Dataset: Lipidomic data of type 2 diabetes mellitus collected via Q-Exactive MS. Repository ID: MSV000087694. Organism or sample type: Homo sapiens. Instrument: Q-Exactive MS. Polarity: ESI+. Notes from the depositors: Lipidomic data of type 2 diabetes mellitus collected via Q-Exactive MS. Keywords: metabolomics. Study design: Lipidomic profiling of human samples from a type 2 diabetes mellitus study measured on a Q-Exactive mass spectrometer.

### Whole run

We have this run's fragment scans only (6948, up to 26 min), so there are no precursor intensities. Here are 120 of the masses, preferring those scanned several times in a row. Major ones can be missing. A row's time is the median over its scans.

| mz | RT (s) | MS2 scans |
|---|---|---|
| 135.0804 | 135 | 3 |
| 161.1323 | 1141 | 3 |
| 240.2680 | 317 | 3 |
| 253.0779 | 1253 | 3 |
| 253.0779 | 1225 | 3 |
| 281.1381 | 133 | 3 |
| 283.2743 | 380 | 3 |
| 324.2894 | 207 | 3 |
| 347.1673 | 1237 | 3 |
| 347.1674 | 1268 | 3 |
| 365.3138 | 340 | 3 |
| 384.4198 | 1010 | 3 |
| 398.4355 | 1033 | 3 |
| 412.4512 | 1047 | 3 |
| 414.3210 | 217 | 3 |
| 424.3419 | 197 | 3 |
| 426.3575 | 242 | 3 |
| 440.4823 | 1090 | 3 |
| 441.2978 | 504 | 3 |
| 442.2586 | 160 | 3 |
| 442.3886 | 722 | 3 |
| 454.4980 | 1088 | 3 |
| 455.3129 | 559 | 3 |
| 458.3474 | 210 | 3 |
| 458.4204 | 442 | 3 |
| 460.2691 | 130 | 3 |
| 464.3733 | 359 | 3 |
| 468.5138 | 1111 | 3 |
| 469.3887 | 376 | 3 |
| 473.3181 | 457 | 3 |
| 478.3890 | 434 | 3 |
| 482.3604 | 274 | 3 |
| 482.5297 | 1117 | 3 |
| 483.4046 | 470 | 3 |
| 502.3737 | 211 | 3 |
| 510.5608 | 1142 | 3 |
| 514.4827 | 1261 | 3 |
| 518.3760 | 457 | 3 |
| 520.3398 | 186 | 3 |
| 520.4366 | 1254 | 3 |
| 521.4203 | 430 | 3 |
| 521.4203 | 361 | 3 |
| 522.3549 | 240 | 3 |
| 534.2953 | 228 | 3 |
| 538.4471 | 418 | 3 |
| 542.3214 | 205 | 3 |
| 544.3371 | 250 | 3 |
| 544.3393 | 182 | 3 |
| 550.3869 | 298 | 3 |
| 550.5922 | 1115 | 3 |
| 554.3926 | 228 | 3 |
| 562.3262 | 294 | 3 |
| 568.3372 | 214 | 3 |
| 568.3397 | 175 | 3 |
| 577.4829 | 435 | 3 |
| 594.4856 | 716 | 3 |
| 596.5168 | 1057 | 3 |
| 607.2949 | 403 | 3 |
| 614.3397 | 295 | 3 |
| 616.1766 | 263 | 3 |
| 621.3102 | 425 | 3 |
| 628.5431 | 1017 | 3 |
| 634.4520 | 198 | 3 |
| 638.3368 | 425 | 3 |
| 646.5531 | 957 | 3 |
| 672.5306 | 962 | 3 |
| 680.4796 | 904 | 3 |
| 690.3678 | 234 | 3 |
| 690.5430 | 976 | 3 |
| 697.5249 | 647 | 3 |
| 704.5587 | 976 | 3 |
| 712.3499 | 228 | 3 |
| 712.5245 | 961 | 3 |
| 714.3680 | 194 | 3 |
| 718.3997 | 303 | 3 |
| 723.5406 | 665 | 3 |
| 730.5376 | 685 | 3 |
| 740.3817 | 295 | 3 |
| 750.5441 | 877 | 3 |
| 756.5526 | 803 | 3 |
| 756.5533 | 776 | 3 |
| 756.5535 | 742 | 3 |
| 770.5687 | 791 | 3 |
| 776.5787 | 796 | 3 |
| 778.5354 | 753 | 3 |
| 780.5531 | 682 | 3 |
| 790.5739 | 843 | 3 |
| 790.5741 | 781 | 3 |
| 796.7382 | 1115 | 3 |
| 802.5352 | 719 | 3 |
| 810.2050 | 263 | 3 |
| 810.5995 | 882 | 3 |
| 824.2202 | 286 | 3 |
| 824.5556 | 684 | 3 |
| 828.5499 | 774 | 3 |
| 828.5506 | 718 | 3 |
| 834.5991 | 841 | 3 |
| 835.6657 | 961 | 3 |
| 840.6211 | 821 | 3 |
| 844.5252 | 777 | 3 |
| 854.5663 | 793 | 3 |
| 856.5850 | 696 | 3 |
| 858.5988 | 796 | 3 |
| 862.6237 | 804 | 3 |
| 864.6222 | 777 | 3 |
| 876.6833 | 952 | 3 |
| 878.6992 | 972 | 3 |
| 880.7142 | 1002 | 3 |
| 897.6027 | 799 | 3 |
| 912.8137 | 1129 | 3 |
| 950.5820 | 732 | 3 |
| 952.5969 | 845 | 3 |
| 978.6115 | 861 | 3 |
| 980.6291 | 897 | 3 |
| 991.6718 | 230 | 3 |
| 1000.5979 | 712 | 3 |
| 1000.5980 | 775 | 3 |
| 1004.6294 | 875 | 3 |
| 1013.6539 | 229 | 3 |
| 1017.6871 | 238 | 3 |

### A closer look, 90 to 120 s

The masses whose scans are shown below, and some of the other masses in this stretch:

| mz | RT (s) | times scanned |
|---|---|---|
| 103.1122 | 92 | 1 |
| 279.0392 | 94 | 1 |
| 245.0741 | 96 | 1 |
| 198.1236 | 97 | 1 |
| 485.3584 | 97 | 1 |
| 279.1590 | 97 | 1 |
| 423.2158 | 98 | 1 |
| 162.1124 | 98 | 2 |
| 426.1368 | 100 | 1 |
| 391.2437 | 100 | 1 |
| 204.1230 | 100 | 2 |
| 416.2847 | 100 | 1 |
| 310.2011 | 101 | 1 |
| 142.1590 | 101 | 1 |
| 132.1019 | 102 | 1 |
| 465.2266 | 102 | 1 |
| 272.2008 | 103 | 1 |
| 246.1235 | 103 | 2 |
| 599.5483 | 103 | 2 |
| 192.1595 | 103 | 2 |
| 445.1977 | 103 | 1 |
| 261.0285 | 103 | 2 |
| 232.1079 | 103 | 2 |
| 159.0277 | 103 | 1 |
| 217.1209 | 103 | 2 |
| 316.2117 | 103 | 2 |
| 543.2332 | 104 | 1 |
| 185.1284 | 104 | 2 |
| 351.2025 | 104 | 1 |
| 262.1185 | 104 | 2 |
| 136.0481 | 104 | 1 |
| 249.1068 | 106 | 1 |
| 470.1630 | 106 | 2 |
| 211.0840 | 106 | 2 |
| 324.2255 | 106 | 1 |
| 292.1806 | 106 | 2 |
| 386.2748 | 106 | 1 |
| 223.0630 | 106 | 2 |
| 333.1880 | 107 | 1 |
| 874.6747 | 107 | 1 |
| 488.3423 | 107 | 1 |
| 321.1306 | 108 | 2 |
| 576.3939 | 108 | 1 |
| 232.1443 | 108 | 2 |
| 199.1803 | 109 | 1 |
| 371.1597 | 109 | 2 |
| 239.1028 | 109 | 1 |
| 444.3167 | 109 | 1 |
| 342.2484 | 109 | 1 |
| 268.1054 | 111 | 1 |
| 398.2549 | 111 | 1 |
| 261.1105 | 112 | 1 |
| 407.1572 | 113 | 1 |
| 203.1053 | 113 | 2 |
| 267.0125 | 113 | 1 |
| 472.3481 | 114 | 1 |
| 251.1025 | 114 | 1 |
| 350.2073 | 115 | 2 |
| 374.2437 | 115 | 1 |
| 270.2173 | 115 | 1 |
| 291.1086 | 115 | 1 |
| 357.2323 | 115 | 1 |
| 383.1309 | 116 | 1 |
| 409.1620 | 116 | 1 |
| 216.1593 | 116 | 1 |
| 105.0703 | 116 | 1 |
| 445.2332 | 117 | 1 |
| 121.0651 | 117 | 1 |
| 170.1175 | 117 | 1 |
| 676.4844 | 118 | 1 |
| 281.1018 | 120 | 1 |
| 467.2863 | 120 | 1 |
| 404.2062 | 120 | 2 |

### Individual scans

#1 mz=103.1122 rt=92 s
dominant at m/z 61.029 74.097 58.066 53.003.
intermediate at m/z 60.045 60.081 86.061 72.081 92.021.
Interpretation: Fragments with one fitting formula: 74.097 C4H12N+, 72.081 C4H10N+, 60.081 C3H10N+. Formula: undetermined. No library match.

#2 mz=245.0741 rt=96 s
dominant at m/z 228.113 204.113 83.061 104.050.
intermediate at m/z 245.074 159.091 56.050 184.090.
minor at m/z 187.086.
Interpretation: Composition C7H14N2NaO6+; not identified further. This ion alone may not settle the call. Some main peaks are unassigned, so the spectrum may be mixed.

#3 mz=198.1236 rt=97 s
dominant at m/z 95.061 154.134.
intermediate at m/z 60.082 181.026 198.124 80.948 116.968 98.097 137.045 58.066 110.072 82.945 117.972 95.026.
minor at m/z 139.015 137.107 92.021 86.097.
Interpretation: Ion formula probably C9H16N3O2+. The call may need more than this one scan.
Peaks: 58.066 C3H8N+ (C6H8N2O2 lost); 60.082 C3H10N+ (C6H6N2O2 lost); 86.097 C5H12N+ (C4H4N2O2 lost); 95.061 C5H7N2+ (C4H9NO2 lost); 98.097 C6H12N+ (C3H4N2O2 lost); 110.072 C5H8N3+ (C4H8O2 lost); 137.107 C8H13N2+ (CH3NO2 lost); 154.134 C8H16N3+ (CO2 lost); 198.124 C9H16N3O2+ (precursor)
Ranked candidates for C9H15N3O2 [M+H]+: Hercynine, C[N+](C)(C)C(Cc1cnc[nH]1)C(=O)[O-], p=0.49; none of these, p=0.51

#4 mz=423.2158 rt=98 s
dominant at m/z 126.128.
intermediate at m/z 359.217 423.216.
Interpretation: [M+H]+ of C18H34N2O7S; best candidate, uncertain: Lincomycin sulfoxide, CCCC1CC(C(=O)NC(C(C)O)C2OC([S+](C)[O-])C(O)C(O)C2O)N(C)C1. Class: Carboxylic acids and derivatives.
Peaks: 126.128 C8H16N+; 423.216 C18H35N2O7S+ (precursor)
Ranked candidates for C18H34N2O7S [M+H]+: Lincomycin sulfoxide, CCCC1CC(C(=O)NC(C(C)O)C2OC([S+](C)[O-])C(O)C(O)C2O)N(C)C1, p=0.51; CCCC1CC(NC(=O)C(C(C)O)C2OC([S+](C)[O-])C(O)C(O)C2O)N(C)C1, p=0.04; none of these, p=0.45

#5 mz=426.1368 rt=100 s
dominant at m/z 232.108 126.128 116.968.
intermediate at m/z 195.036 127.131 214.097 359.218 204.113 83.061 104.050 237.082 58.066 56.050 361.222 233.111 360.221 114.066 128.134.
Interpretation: Fragments with one fitting formula: 126.128 C8H16N+, 114.066 C4H8N3O+, 104.050 C7H6N+, 83.061 C4H7N2+, 58.066 C3H8N+. Formula: undetermined. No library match.

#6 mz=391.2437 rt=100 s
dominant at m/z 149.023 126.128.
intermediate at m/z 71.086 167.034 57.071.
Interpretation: Fragments with one fitting formula: 126.128 C8H16N+, 71.086 C5H11+. Formula: undetermined. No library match.

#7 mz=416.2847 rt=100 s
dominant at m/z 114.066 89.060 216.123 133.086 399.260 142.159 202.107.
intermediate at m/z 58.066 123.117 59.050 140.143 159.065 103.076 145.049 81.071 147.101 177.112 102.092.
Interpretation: Composition C18H42NO9+; not identified further. Class: Organooxygen compounds.
Peaks: 59.050 C3H7O+; 81.071 C6H9+; 89.060 C4H9O2+; 103.076 C5H11O2+; 123.117 C9H15+; 133.086 C6H13O3+; 145.049 C6H9O4+; 147.101 C7H15O3+; 159.065 C7H11O4+; 177.112 C8H17O4+; 202.107 C9H16NO4+; 399.260 C18H39O9+ (NH3 lost)

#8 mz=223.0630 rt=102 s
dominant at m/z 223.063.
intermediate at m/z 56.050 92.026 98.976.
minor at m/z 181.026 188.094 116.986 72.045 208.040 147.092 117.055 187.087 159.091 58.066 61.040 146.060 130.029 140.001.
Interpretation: [M+H]+ of C11H11ClN2O; best candidate, uncertain: 4-chloro-1,5-dimethyl-2-phenylpyrazol-3-one, Cc1c(Cl)c(=O)n(-c2ccccc2)n1C. Class: Azoles.
Peaks: 56.050 C3H6N+ (C8H6ClNO lost); 58.066 C3H8N+ (C8H4ClNO lost); 72.045 C3H6NO+ (C8H6ClN lost); 92.026 C3H7ClN+ (C8H5NO lost); 98.976 C3ClN2+ (C8H12O lost); 116.986 C3H2ClN2O+ (C8H10 lost); 146.060 C9H8NO+ (C2H4ClN lost); 147.092 C9H11N2+ (C2HClO lost); 159.091 C10H11N2+ (CHClO lost); 187.087 C11H11N2O+ (HCl lost); 188.094 C11H12N2O+•; 208.040 C10H9ClN2O+•; 223.063 C11H12ClN2O+ (precursor)
Ranked candidates for C11H11ClN2O [M+H]+: 4-chloro-1,5-dimethyl-2-phenylpyrazol-3-one, Cc1c(Cl)c(=O)n(-c2ccccc2)n1C, p=0.67; none of these, p=0.33

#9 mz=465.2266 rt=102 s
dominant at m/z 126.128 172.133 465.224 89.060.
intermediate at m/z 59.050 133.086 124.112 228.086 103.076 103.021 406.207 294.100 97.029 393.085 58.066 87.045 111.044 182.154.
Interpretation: Fragments with one fitting formula: 133.086 C6H13O3+, 126.128 C8H16N+, 124.112 C8H14N+, 111.044 C6H7O2+, 103.076 C5H11O2+, 97.029 C5H5O2+, 89.060 C4H9O2+, 87.045 C4H7O2+. Often a marker: 89.060 (polyethylene glycol unit); isomers are possible. Formula: undetermined. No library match.

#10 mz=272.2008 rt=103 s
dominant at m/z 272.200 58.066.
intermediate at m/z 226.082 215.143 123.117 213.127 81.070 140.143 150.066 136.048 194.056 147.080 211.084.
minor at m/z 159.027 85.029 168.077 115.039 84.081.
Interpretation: C18H26NO+; most likely C18H25NO as [M+H]+. No structure assigned.
Peaks: 58.066 C3H8N+; 81.070 C6H9+ (C12H17NO lost); 84.081 C5H10N+ (C13H16O lost); 123.117 C9H15+ (C9H11NO lost); 140.143 C9H18N+ (C9H8O lost); 147.080 C10H11O+ (C8H15N lost); 213.127 C15H17O+ (C3H9N lost); 215.143 C15H19O+ (C3H7N lost); 272.200 C18H26NO+ (precursor)
Ranked candidates for C18H25NO [M+H]+: Dextromethorphan, COc1ccc2c(c1)C13CCCCC1C(C2)N(C)CC3, p=0.26; none of these, p=0.74

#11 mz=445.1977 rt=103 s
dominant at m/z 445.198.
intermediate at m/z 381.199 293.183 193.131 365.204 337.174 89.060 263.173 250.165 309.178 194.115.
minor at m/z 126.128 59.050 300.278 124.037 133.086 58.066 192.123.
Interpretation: C18H34N2NaO7S+; most likely C18H34N2O7S as [M+Na]+. No structure assigned. Class: Carboxylic acids and derivatives.
Peaks: 58.066 C3H8N+; 59.050 C3H7O+; 89.060 C4H9O2+; 124.037 C4H7NNaO2+; 126.128 C8H16N+; 133.086 C6H13O3+; 192.123 C8H18NO4+; 193.131 C9H18N2NaO+; 194.115 C9H17NNaO2+; 250.165 C11H24NO5+ (C7H10NNaO2S lost); 337.174 C15H26N2NaO5+ (C3H8O2S lost); 445.198 C18H34N2NaO7S+ (precursor)
Ranked candidates for C18H34N2O7S [M+Na]+: Lincomycin sulfoxide, CCCC1CC(C(=O)NC(C(C)O)C2OC([S+](C)[O-])C(O)C(O)C2O)N(C)C1, p=0.49; none of these, p=0.51

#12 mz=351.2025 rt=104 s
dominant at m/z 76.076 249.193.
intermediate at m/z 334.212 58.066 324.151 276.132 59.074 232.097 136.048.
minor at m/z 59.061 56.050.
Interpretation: Ion formula probably C17H27N4O4+.
Peaks: 56.050 C3H6N+; 58.066 C3H8N+; 59.061 C2H7N2+; 76.076 C3H10NO+; 232.097 C13H14NO3+ (C4H13N3O lost)

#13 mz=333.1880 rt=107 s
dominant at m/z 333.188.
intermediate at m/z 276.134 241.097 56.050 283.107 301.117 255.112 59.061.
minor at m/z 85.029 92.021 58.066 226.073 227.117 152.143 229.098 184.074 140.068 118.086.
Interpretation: Composition C14H30NaO7+; not identified further. This ion alone may not settle the call.

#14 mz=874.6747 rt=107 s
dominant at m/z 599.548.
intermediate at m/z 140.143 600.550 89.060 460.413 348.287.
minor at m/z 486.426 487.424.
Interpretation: Fragments with one fitting formula: 140.143 C9H18N+, 89.060 C4H9O2+. Formula: undetermined. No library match.

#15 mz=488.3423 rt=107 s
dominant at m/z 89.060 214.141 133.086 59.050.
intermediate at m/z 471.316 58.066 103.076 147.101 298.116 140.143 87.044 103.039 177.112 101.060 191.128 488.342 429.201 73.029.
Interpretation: Composition C22H50NO10+; not identified further. Class: Organooxygen compounds.
Peaks: 59.050 C3H7O+; 73.029 C3H5O2+; 87.044 C4H7O2+; 89.060 C4H9O2+; 101.060 C5H9O2+; 103.039 C4H7O3+; 103.076 C5H11O2+; 133.086 C6H13O3+; 147.101 C7H15O3+; 177.112 C8H17O4+; 191.128 C9H19O4+; 471.316 C22H47O10+ (NH3 lost); 488.342 C22H50NO10+ (precursor)

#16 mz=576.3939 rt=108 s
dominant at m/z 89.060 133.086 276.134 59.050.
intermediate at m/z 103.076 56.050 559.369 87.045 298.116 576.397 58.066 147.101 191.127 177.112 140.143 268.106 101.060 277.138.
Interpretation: C26H58NO12+; most likely C26H54O12 as [M+NH4]+. No structure assigned. Class: Organooxygen compounds.
Peaks: 59.050 C3H7O+; 87.045 C4H7O2+; 89.060 C4H9O2+; 101.060 C5H9O2+; 103.076 C5H11O2+; 133.086 C6H13O3+; 147.101 C7H15O3+; 177.112 C8H17O4+; 559.369 C26H55O12+ (NH3 lost); 576.397 C26H58NO12+ (precursor)
Ranked candidates for C26H54O12 [M+NH4]+: COCCOCCOCCOCCOCCOCCOCCOCCOCCOCCOCCOC(C)C, p=0.21; CCCOCCOCCOCCOCCOCCOCCOCCOCCOCCOCCOCCOC, p=0.09; CCCOCCOCCOCCOCC(COCCOCCOCCOC)OCCOCCOCCOC, p=0.04; none of these, p=0.66

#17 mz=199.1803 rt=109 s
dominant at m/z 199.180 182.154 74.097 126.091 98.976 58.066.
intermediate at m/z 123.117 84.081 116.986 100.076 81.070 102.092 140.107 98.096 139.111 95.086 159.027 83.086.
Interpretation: C11H23N2O+; most likely C11H22N2O as [M+H]+. No structure assigned.
Peaks: 58.066 C3H8N+ (C8H15NO lost); 74.097 C4H12N+ (C7H11NO lost); 81.070 C6H9+ (C5H14N2O lost); 83.086 C6H11+ (C5H12N2O lost); 84.081 C5H10N+ (C6H13NO lost); 95.086 C7H11+ (C4H12N2O lost); 98.096 C6H12N+ (C5H11NO lost); 100.076 C5H10NO+ (C6H13N lost); 102.092 C5H12NO+ (C6H11N lost); 123.117 C9H15+ (C2H8N2O lost); 126.091 C7H12NO+ (C4H11N lost); 139.111 C9H15O+ (C2H8N2 lost); 140.107 C8H14NO+ (C3H9N lost); 182.154 C11H20NO+ (NH3 lost); 199.180 C11H23N2O+ (precursor)
Ranked candidates for C11H22N2O [M+H]+: N-(2,2,6,6-tetramethylpiperidin-4-yl)acetamide, CC(=O)NC1CC(C)(C)NC(C)(C)C1, p=0.41; none of these, p=0.59

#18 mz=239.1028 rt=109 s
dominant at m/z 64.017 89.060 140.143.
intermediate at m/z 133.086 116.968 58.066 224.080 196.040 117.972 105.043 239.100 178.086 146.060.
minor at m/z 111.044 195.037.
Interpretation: Ion formula probably C11H15N2O4+.
Peaks: 58.066 C3H8N+ (C8H7NO4 lost); 89.060 C4H9O2+ (C7H6N2O2 lost); 111.044 C6H7O2+ (C5H8N2O2 lost); 146.060 C9H8NO+ (C2H7NO3 lost); 178.086 C10H12NO2+ (CH3NO2 lost)

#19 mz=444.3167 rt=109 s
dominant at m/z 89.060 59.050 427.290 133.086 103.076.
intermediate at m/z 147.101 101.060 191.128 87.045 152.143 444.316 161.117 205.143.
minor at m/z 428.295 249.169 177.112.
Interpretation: C20H46NO9+; most likely C20H42O9 as [M+NH4]+. No structure assigned. Class: Organooxygen compounds.
Peaks: 59.050 C3H7O+; 87.045 C4H7O2+; 89.060 C4H9O2+; 101.060 C5H9O2+; 103.076 C5H11O2+; 133.086 C6H13O3+; 147.101 C7H15O3+; 152.143 C10H18N+; 161.117 C8H17O3+; 177.112 C8H17O4+; 191.128 C9H19O4+; 205.143 C10H21O4+; 427.290 C20H43O9+ (NH3 lost); 444.316 C20H46NO9+ (precursor)

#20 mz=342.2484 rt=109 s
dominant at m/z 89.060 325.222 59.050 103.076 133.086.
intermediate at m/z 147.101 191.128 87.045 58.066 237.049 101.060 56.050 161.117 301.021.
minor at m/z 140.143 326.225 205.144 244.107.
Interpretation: C15H36NO7+; most likely C15H32O7 as [M+NH4]+. No structure assigned. Class: Organooxygen compounds.
Peaks: 59.050 C3H7O+; 87.045 C4H7O2+; 89.060 C4H9O2+; 101.060 C5H9O2+; 103.076 C5H11O2+; 133.086 C6H13O3+; 147.101 C7H15O3+; 161.117 C8H17O3+
Ranked candidates for C15H32O7 [M+NH4]+: CCOCCOCCOCCOCCOCCOCCOC, p=0.11; COCCOCCCOCCOCCOCCOCCOC (in silico), p=0.08; OCCCOCCCOCCCOCCOCCOCCO (in silico), p=0.03; none of these, p=0.78

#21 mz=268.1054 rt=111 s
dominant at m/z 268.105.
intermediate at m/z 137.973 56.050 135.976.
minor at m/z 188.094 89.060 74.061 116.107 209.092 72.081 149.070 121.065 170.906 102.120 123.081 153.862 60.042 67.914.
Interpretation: Composition C13H15N3NaO2+; not identified further. This ion alone may not settle the call.

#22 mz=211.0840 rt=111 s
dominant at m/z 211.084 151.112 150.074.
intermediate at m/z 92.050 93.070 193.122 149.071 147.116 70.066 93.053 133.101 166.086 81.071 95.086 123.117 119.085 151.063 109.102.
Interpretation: Mass differences fit C2H4O2 to 151.063, C2H8NO4P to 70.066. Fragments with one fitting formula: 95.086 C7H11+, 93.070 C7H9+, 92.050 C6H6N+, 70.066 C4H8N+. Often a marker: 70.066 (proline immonium); isomers are possible. Formula: undetermined. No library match.

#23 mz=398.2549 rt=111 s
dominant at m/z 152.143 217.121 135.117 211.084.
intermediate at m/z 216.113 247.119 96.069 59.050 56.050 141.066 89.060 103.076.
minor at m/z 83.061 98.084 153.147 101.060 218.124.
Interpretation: Fragments with one fitting formula: 152.143 C10H18N+, 135.117 C10H15+, 103.076 C5H11O2+, 89.060 C4H9O2+. Formula: undetermined. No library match.

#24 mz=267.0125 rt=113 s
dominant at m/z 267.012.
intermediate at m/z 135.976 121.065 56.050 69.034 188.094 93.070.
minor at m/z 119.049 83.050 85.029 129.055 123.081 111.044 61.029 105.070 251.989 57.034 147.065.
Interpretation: [M+H]+ of C11H11BrN2O, probably 4-Bromoantipyrine, Cc1c(Br)c(=O)n(-c2ccccc2)n1C.
Peaks: 56.050 C3H6N+; 57.034 C3H5O+; 69.034 C4H5O+ (C7H7BrN2 lost); 83.050 C5H7O+ (C6H5BrN2 lost); 93.070 C7H9+ (C4H3BrN2O lost); 105.070 C8H9+ (C3H3BrN2O lost); 119.049 C8H7O+ (C3H5BrN2 lost); 121.065 C8H9O+ (C3H3BrN2 lost); 123.081 C8H11O+ (C3HBrN2 lost); 135.976 C3H7BrN+ (C8H5NO lost); 188.094 C11H12N2O+•; 267.012 C11H12BrN2O+ (precursor)
Ranked candidates for C11H11BrN2O [M+H]+: 4-Bromoantipyrine, Cc1c(Br)c(=O)n(-c2ccccc2)n1C, p=0.82; none of these, p=0.18

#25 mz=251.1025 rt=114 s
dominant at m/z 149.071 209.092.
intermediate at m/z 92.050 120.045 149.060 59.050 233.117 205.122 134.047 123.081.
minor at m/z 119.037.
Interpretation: C12H15N2O4+; most likely C12H14N2O4 as [M+H]+. No structure assigned.
Peaks: 59.050 C3H7O+ (C9H8N2O3 lost); 92.050 C6H6N+ (C6H9NO4 lost); 120.045 C7H6NO+ (C5H9NO3 lost); 123.081 C8H11O+ (C4H4N2O3 lost); 149.060 C9H9O2+ (C3H6N2O2 lost); 149.071 C8H9N2O+ (C4H6O3 lost); 209.092 C10H13N2O3+ (C2H2O lost)

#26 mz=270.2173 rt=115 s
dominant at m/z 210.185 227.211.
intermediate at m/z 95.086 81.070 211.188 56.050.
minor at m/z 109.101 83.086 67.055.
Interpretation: C14H28N3O2+; most likely C14H27N3O2 as [M+H]+. No structure assigned.
Peaks: 56.050 C3H6N+; 67.055 C5H7+; 81.070 C6H9+ (C8H19N3O2 lost); 83.086 C6H11+ (C8H17N3O2 lost); 95.086 C7H11+ (C7H17N3O2 lost); 109.101 C8H13+ (C6H15N3O2 lost); 210.185 C13H24NO+ (CH4N2O lost)

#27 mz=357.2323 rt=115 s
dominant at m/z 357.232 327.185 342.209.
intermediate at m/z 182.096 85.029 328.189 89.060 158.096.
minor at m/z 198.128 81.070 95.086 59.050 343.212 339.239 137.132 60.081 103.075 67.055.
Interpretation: C25H29N2+; most likely C25H29N2 as [M]+. No structure assigned.

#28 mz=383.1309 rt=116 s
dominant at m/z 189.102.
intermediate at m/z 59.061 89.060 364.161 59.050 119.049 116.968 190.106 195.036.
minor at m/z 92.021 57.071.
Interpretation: Fragments with one fitting formula: 89.060 C4H9O2+. Formula: undetermined. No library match.

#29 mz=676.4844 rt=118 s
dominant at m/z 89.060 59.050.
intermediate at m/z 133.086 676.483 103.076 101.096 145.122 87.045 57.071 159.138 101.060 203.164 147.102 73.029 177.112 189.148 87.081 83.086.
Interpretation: C32H70NO13+; most likely C32H66O13 as [M+NH4]+. No structure assigned. Class: Organooxygen compounds.
Peaks: 57.071 C4H9+; 59.050 C3H7O+; 73.029 C3H5O2+; 83.086 C6H11+; 87.045 C4H7O2+; 87.081 C5H11O+; 89.060 C4H9O2+; 101.060 C5H9O2+; 101.096 C6H13O+; 103.076 C5H11O2+; 133.086 C6H13O3+; 145.122 C8H17O2+; 147.102 C7H15O3+; 159.138 C9H19O2+; 177.112 C8H17O4+; 189.148 C10H21O3+; 676.483 C32H70NO13+ (precursor)

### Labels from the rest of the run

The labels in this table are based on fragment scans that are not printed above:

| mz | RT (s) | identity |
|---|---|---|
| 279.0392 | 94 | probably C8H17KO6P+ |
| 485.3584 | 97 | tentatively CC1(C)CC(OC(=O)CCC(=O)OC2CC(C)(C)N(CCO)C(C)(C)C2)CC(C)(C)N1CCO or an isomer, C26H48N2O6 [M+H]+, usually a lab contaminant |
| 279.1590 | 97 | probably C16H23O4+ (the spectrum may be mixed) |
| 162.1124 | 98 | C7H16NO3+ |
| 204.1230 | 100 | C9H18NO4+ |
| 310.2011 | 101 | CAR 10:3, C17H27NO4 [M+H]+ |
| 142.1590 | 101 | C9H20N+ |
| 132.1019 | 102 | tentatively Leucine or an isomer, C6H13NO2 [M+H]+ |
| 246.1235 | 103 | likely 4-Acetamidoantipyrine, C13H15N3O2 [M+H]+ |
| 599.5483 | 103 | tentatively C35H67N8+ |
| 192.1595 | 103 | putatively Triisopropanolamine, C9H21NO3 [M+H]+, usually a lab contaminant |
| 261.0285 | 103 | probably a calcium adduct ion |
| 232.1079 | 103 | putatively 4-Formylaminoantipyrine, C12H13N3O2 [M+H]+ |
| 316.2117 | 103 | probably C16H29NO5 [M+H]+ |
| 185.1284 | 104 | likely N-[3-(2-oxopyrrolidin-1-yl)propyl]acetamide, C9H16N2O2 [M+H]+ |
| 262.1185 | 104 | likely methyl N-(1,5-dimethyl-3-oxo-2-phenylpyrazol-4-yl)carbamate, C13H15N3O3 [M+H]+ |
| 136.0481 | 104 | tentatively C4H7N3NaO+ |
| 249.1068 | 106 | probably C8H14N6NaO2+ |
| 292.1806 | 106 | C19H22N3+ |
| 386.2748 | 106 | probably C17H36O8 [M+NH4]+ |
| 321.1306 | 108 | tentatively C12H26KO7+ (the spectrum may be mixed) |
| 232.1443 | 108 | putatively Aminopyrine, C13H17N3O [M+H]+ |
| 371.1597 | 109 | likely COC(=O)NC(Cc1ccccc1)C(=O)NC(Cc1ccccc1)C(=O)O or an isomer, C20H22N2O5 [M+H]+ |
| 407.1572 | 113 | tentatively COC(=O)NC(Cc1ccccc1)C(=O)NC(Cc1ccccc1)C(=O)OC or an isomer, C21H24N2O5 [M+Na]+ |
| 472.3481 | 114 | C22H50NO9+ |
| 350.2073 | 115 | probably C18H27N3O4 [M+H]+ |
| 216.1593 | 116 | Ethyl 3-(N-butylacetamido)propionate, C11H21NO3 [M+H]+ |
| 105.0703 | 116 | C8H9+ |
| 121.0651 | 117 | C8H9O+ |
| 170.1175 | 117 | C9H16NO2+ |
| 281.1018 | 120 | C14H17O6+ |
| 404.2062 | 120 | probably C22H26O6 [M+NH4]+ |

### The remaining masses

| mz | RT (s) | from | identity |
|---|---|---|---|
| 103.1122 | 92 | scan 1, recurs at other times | unknown (perhaps background, or a peak's tail) |
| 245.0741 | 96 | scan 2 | probably C7H14N2NaO6+ (the spectrum may be mixed) |
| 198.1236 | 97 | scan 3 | tentatively C9H16N3O2+ |
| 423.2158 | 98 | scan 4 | tentatively Lincomycin sulfoxide, C18H34N2O7S [M+H]+ |
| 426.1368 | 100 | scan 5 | unknown |
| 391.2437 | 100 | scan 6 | unknown |
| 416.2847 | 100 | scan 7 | C18H42NO9+ |
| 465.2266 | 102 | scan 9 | unknown |
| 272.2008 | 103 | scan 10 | probably C18H25NO [M+H]+ |
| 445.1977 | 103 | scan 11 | probably C18H34N2O7S [M+Na]+ |
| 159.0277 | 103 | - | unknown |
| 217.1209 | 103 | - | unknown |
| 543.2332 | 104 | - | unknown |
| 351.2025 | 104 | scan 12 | tentatively C17H27N4O4+ |
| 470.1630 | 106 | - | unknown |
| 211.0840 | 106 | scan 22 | unknown |
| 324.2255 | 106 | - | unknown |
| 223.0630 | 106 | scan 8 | tentatively 4-chloro-1,5-dimethyl-2-phenylpyrazol-3-one, C11H11ClN2O [M+H]+ |
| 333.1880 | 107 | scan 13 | probably C14H30NaO7+ |
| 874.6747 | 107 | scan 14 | unknown |
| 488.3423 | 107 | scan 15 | C22H50NO10+ |
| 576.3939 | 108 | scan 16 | probably C26H54O12 [M+NH4]+ |
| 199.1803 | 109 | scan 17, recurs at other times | probably C11H22N2O [M+H]+ (perhaps background, or a peak's tail) |
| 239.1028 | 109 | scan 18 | tentatively C11H15N2O4+ |
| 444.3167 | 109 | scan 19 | probably C20H42O9 [M+NH4]+ |
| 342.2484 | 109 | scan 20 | probably C15H32O7 [M+NH4]+ |
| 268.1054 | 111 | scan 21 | probably C13H15N3NaO2+ |
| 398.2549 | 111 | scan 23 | unknown |
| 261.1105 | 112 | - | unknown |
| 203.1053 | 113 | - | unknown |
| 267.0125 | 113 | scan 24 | likely 4-Bromoantipyrine, C11H11BrN2O [M+H]+ |
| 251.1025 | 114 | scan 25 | probably C12H14N2O4 [M+H]+ |
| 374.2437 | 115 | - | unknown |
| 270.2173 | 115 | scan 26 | probably C14H27N3O2 [M+H]+ |
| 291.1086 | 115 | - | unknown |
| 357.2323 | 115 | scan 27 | probably C25H29N2 [M]+ |
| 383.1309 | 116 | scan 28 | unknown |
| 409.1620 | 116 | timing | probably [M+Na]+ of the molecule that gives 404.2062 (C22H26O6) |
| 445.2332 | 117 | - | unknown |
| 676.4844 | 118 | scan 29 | probably C32H66O13 [M+NH4]+ |
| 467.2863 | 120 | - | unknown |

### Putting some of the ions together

- At 120 s, 2 masses probably come from one molecule, C22H26O6: 404.2062 [M+NH4]+ and 409.1620 [M+Na]+.